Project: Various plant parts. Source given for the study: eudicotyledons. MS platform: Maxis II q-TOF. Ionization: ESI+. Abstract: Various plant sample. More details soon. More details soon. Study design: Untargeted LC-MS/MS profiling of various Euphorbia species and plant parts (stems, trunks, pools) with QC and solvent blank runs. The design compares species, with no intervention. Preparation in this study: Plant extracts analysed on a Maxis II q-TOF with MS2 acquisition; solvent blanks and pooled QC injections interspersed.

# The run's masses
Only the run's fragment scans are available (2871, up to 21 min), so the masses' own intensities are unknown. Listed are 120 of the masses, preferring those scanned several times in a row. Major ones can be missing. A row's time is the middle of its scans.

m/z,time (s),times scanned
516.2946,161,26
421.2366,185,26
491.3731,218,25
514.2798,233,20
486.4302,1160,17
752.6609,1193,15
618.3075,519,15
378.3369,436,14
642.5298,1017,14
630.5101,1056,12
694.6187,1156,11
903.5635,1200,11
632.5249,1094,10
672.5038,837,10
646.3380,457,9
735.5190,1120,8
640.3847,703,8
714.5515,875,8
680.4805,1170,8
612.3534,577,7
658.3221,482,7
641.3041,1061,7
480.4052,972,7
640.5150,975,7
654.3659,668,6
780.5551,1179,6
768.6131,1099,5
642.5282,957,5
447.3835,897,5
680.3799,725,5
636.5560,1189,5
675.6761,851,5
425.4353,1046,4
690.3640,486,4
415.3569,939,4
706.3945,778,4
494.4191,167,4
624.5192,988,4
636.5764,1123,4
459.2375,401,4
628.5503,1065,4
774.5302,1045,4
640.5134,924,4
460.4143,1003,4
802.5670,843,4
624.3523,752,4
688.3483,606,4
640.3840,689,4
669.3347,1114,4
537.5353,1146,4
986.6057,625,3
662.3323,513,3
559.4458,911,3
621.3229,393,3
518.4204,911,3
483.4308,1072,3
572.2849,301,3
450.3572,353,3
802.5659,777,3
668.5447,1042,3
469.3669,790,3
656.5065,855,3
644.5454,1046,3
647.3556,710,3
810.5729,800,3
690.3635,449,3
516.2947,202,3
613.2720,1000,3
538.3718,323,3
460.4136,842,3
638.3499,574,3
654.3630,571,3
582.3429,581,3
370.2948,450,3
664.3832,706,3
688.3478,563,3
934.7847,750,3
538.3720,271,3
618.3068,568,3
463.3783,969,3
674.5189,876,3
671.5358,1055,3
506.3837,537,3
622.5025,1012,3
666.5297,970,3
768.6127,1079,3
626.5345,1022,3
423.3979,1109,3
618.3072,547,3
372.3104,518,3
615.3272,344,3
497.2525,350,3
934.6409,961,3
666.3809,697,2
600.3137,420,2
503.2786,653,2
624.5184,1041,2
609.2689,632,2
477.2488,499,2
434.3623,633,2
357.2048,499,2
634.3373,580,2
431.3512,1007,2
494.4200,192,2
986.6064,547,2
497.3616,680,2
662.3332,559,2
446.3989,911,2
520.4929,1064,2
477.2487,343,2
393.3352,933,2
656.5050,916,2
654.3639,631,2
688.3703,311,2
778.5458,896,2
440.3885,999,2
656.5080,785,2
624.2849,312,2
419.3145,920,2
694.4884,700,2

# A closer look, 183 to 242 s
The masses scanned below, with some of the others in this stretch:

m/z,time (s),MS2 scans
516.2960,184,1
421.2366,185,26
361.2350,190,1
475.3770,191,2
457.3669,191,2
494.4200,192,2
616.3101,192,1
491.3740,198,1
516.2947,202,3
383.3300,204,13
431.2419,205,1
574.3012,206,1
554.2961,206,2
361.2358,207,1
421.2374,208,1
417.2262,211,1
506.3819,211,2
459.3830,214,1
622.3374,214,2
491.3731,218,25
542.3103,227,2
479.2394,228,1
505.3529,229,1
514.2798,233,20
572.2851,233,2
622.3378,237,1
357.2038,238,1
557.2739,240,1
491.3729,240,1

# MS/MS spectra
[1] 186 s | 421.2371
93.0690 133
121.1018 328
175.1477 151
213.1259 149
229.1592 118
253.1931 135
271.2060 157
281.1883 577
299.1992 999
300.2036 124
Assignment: C27H33O4+; most likely C27H32O4 as [M+H]+. No structure assigned.
Peak assignments:
299.1992: C20H27O2+
281.1883: C20H25O+
271.2060: C19H27O+
253.1931: C19H25+
229.1592: C16H21O+
213.1259: C15H17O+
175.1477: C13H19+
93.0690: C7H9+

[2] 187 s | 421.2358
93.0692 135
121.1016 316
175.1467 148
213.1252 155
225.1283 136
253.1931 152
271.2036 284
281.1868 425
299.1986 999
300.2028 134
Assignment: C27H33O4+; most likely C27H32O4 as [M+H]+. No structure assigned.
Peak assignments:
299.1986: C20H27O2+
271.2036: C19H27O+
253.1931: C19H25+
175.1467: C13H19+
93.0692: C7H9+

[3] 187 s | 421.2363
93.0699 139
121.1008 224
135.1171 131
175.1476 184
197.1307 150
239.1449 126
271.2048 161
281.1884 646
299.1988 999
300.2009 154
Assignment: C27H33O4+; most likely C27H32O4 as [M+H]+. No structure assigned.
Peak assignments:
299.1988: C20H27O2+
281.1884: C20H25O+
271.2048: C19H27O+
197.1307: C15H17+
175.1476: C13H19+
135.1171: C10H15+
93.0699: C7H9+

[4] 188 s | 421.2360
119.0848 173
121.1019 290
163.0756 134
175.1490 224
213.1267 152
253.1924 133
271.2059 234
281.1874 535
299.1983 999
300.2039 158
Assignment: C27H33O4+; most likely C27H32O4 as [M+H]+. No structure assigned.
Peak assignments:
299.1983: C20H27O2+
281.1874: C20H25O+
271.2059: C19H27O+
213.1267: C15H17O+
163.0756: C10H11O2+
119.0848: C9H11+

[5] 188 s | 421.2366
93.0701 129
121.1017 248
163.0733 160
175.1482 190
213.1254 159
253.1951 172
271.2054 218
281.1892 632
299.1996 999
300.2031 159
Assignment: C27H33O4+; most likely C27H32O4 as [M+H]+. No structure assigned.
Peak assignments:
299.1996: C20H27O2+
281.1892: C20H25O+
271.2054: C19H27O+
253.1951: C19H25+
213.1254: C15H17O+
175.1482: C13H19+
93.0701: C7H9+

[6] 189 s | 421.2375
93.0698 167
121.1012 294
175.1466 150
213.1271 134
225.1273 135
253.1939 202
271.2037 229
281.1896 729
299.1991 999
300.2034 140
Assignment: C27H33O4+; most likely C27H32O4 as [M+H]+. No structure assigned.
Peak assignments:
299.1991: C20H27O2+
281.1896: C20H25O+
271.2037: C19H27O+
253.1939: C19H25+
225.1273: C16H17O+
213.1271: C15H17O+
175.1466: C13H19+
93.0698: C7H9+

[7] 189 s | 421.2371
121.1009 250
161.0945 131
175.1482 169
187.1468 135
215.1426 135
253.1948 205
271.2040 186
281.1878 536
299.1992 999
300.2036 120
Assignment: C27H33O4+; most likely C27H32O4 as [M+H]+. No structure assigned.
Peak assignments:
299.1992: C20H27O2+
281.1878: C20H25O+
271.2040: C19H27O+
253.1948: C19H25+
215.1426: C15H19O+
187.1468: C14H19+
175.1482: C13H19+
161.0945: C11H13O+

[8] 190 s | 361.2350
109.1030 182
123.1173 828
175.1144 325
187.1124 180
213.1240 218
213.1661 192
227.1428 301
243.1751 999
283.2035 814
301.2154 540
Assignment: Ion formula C22H33O4+; adduct and structure open.
Peak assignments:
301.2154: C20H29O2+ (C2H4O2 lost)
283.2035: C20H27O+ (C2H6O3 lost)
243.1751: C17H23O+
227.1428: C16H19O+
123.1173: C9H15+

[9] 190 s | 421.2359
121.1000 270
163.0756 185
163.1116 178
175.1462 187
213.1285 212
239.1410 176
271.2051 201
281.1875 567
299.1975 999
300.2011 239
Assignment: C27H33O4+; most likely C27H32O4 as [M+H]+. No structure assigned.
Peak assignments:
299.1975: C20H27O2+
281.1875: C20H25O+
271.2051: C19H27O+
239.1410: C17H19O+
163.1116: C11H15O+
163.0756: C10H11O2+

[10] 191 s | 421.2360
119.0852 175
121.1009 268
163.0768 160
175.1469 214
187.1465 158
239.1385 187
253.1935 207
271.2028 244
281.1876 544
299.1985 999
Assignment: C27H33O4+; most likely C27H32O4 as [M+H]+. No structure assigned.
Peak assignments:
299.1985: C20H27O2+
281.1876: C20H25O+
253.1935: C19H25+
187.1465: C14H19+
175.1469: C13H19+
119.0852: C9H11+

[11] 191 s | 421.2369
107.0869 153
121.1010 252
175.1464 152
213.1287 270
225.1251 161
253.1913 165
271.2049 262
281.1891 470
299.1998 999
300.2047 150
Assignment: C27H33O4+; most likely C27H32O4 as [M+H]+. No structure assigned.
Peak assignments:
299.1998: C20H27O2+
281.1891: C20H25O+
271.2049: C19H27O+
225.1251: C16H17O+
175.1464: C13H19+

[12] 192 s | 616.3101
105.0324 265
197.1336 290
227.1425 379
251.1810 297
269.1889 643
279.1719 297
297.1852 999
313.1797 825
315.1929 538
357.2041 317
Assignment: C33H46NO10+; most likely C33H42O10 as [M+NH4]+. No structure assigned.
Peak assignments:
357.2041: C22H29O4+
315.1929: C20H27O3+
313.1797: C20H25O3+
297.1852: C20H25O2+
279.1719: C20H23O+
269.1889: C19H25O+
227.1425: C16H19O+
105.0324: C7H5O+

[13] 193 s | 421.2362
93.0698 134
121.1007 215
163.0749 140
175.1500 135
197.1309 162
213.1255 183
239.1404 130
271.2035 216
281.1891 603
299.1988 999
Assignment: C27H33O4+; most likely C27H32O4 as [M+H]+. No structure assigned.
Peak assignments:
299.1988: C20H27O2+
281.1891: C20H25O+
271.2035: C19H27O+
213.1255: C15H17O+
197.1309: C15H17+
163.0749: C10H11O2+
93.0698: C7H9+

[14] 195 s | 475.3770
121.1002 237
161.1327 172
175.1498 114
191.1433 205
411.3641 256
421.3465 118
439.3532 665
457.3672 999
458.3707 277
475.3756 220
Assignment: C30H51O4+; most likely C30H50O4 as [M+H]+. No structure assigned.
Peak assignments:
475.3756: C30H51O4+ (precursor)
457.3672: C30H49O3+ (H2O lost)
439.3532: C30H47O2+ (2 H2O lost)
421.3465: C30H45O+ (3 H2O lost)
191.1433: C13H19O+
161.1327: C12H17+

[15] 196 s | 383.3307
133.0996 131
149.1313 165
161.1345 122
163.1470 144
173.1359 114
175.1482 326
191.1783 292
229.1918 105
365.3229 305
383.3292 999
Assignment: Ion formula probably C27H43O+. The call may need more than this one scan.

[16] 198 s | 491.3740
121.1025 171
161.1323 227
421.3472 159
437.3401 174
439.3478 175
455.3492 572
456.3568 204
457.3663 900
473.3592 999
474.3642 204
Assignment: Ion formula probably C30H51O5+.
Peak assignments:
473.3592: C30H49O4+ (H2O lost)
456.3568: C30H48O3+•
455.3492: C30H47O3+ (2 H2O lost)
437.3401: C30H45O2+ (3 H2O lost)
161.1323: C12H17+

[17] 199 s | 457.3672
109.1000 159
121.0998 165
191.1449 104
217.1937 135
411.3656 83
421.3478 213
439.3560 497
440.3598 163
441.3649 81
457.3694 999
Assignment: C30H49O3+; most likely C30H48O3 as [M+H]+. No structure assigned.
Peak assignments:
457.3694: C30H49O3+ (precursor)
439.3560: C30H47O2+ (H2O lost)
421.3478: C30H45O+ (2 H2O lost)
217.1937: C16H25+
109.1000: C8H13+
Possible structures for C30H48O3 [M+H]+ (probability):
Polpunonic acid, CC1C(=O)CCC2C1(C)CCC1C2(C)CCC2(C)C3CC(C)(C(=O)O)CCC3(C)CCC12C (6%)
3-oxolanost-7-en-26-oic acid, CC(CCCC(C)C1CCC2(C)C3=CCC4C(C)(C)C(=O)CCC4(C)C3CCC12C)C(=O)O (5%)
none of these (89%)

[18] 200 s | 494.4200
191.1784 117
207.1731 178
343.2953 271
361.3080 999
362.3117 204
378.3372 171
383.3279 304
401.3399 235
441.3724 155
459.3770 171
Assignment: C30H56NO4+; most likely C30H52O4 as [M+NH4]+. No structure assigned.
Peak assignments:
441.3724: C30H49O2+ (2 H2O + NH3 lost)
401.3399: C27H45O2+
383.3279: C27H43O+
378.3372: C24H44NO2+
361.3080: C24H41O2+
207.1731: C14H23O+
191.1784: C14H23+

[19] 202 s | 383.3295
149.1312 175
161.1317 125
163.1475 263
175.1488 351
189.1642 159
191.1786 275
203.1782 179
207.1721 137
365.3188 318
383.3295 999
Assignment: Ion formula C27H43O+; adduct and structure open.
Peak assignments:
383.3295: C27H43O+ (precursor)
365.3188: C27H41+ (H2O lost)
203.1782: C15H23+
191.1786: C14H23+
189.1642: C14H21+
163.1475: C12H19+
161.1317: C12H17+
149.1312: C11H17+

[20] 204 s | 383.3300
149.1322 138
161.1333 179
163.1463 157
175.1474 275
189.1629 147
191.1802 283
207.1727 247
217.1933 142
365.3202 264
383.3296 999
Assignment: Ion formula C27H43O+; adduct and structure open.
Peak assignments:
383.3296: C27H43O+ (precursor)
365.3202: C27H41+ (H2O lost)
217.1933: C16H25+
207.1727: C14H23O+
189.1629: C14H21+
175.1474: C13H19+
149.1322: C11H17+

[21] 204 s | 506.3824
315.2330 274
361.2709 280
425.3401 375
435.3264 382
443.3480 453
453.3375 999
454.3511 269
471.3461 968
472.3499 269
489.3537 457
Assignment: Ion formula probably C30H52NO5+.
Peak assignments:
489.3537: C30H49O5+ (NH3 lost)
471.3461: C30H47O4+ (H2O + NH3 lost)
454.3511: C26H48NO5+ (C4H4 lost)
453.3375: C30H45O3+ (2 H2O + NH3 lost)
443.3480: C29H47O3+ (CH5NO2 lost)
435.3264: C30H43O2+
425.3401: C29H45O2+
361.2709: C23H37O3+

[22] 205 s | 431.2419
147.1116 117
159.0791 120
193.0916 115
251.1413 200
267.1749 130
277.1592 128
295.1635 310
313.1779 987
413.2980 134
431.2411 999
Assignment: Ion formula probably C25H35O6+.
Peak assignments:
431.2411: C25H35O6+ (precursor)
313.1779: C20H25O3+
267.1749: C19H23O+
251.1413: C18H19O+
159.0791: C11H11O+

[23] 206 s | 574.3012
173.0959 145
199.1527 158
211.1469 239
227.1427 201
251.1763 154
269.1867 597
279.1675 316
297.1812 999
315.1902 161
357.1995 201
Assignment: Ion formula probably C31H44NO9+. A better scan would help confirm this. Much of the strong signal is not assigned to this ion.

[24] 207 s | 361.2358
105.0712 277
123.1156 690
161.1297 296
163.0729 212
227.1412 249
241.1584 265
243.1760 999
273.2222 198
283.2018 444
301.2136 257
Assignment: Precursor loses C2H4O2 to 301.2136. Small ions: 123.1156 C9H15+.

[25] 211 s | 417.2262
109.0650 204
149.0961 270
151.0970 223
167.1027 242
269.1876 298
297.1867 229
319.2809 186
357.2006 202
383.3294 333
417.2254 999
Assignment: Ion formula probably C24H33O6+.

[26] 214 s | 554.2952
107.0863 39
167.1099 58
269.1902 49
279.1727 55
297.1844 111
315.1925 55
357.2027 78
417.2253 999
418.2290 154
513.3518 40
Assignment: C28H44NO10+; most likely C28H40O10 as [M+NH4]+. No structure assigned.
Peak assignments:
417.2253: C24H33O6+
357.2027: C22H29O4+
315.1925: C20H27O3+
297.1844: C20H25O2+
279.1727: C20H23O+
269.1902: C19H25O+

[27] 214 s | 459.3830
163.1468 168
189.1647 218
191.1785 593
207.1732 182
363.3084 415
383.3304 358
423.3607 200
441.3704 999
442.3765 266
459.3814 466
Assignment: C30H51O3+; most likely C30H50O3 as [M+H]+. No structure assigned.
Peak assignments:
459.3814: C30H51O3+ (precursor)
441.3704: C30H49O2+ (H2O lost)
423.3607: C30H47O+ (2 H2O lost)
383.3304: C27H43O+ (C3H8O2 lost)
207.1732: C14H23O+
191.1785: C14H23+
163.1468: C12H19+

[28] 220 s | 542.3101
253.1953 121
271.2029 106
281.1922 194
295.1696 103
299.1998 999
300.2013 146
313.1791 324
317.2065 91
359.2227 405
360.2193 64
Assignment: Ion formula probably C31H44NO7+.
Peak assignments:
313.1791: C20H25O3+
299.1998: C20H27O2+
295.1696: C20H23O2+
271.2029: C19H27O+
253.1953: C19H25+

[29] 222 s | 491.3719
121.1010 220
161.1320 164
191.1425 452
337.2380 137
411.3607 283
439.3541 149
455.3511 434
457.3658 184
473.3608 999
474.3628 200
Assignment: Ion formula probably C30H51O5+.
Peak assignments:
473.3608: C30H49O4+ (H2O lost)
455.3511: C30H47O3+ (2 H2O lost)
411.3607: C29H47O+ (CH4O4 lost)
337.2380: C20H33O4+
191.1425: C13H19O+
161.1320: C12H17+

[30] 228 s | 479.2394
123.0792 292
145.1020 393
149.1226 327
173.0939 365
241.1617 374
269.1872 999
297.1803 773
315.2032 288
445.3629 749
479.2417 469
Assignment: Ion formula C29H35O6+; adduct and structure open. A better scan would help confirm this. Much of the strong signal is not assigned to this ion.

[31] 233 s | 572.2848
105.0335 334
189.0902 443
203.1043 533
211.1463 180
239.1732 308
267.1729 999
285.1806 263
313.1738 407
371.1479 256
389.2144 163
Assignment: Ion formula C31H42NO9+; adduct and structure open. A better scan would help confirm this.
Peak assignments:
389.2144: C19H33O8+
371.1479: C21H23O6+
267.1729: C19H23O+
211.1463: C16H19+
189.0902: C12H13O2+
105.0335: C7H5O+

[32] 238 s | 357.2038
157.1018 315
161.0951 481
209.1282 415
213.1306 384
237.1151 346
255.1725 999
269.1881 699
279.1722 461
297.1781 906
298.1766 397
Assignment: Unknown.

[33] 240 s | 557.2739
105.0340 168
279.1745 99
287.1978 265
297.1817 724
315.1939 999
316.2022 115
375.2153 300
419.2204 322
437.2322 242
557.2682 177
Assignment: C31H41O9+; most likely C31H40O9 as [M+H]+. No structure assigned.
Peak assignments:
557.2682: C31H41O9+ (precursor)
437.2322: C27H33O5+
419.2204: C27H31O4+
375.2153: C22H31O5+
316.2022: C20H28O3+•
315.1939: C20H27O3+
287.1978: C19H27O2+
279.1745: C20H23O+
105.0340: C7H5O+

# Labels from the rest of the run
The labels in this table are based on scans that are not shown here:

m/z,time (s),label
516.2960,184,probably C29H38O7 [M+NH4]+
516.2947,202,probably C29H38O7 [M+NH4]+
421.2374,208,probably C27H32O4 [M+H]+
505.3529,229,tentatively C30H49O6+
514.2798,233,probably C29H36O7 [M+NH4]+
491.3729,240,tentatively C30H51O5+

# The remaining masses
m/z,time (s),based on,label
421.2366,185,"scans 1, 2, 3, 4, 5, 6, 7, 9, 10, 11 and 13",probably C27H32O4 [M+H]+
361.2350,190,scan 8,C22H33O4+
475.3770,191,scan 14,probably C30H50O4 [M+H]+
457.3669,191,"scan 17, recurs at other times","probably C30H48O3 [M+H]+ (perhaps background, or a peak's tail)"
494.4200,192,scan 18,probably C30H52O4 [M+NH4]+
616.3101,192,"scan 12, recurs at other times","probably C33H42O10 [M+NH4]+ (perhaps background, or a peak's tail)"
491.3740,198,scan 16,tentatively C30H51O5+
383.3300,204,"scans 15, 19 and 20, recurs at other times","tentatively C27H43O+ (perhaps background, or a peak's tail)"
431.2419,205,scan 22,tentatively C25H35O6+
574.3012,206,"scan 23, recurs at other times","tentatively C31H44NO9+ (the spectrum may be mixed) (perhaps background, or a peak's tail)"
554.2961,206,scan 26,probably C28H40O10 [M+NH4]+
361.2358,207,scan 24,unknown
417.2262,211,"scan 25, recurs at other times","tentatively C24H33O6+ (perhaps background, or a peak's tail)"
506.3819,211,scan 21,tentatively C30H52NO5+
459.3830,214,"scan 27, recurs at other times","probably C30H50O3 [M+H]+ (perhaps background, or a peak's tail)"
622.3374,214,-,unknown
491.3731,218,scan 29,tentatively C30H51O5+
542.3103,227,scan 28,tentatively C31H44NO7+
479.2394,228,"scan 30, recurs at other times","probably C29H35O6+ (the spectrum may be mixed) (perhaps background, or a peak's tail)"
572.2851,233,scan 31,probably C31H42NO9+
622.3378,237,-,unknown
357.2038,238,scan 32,unknown
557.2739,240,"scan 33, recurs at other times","probably C31H40O9 [M+H]+ (perhaps background, or a peak's tail)"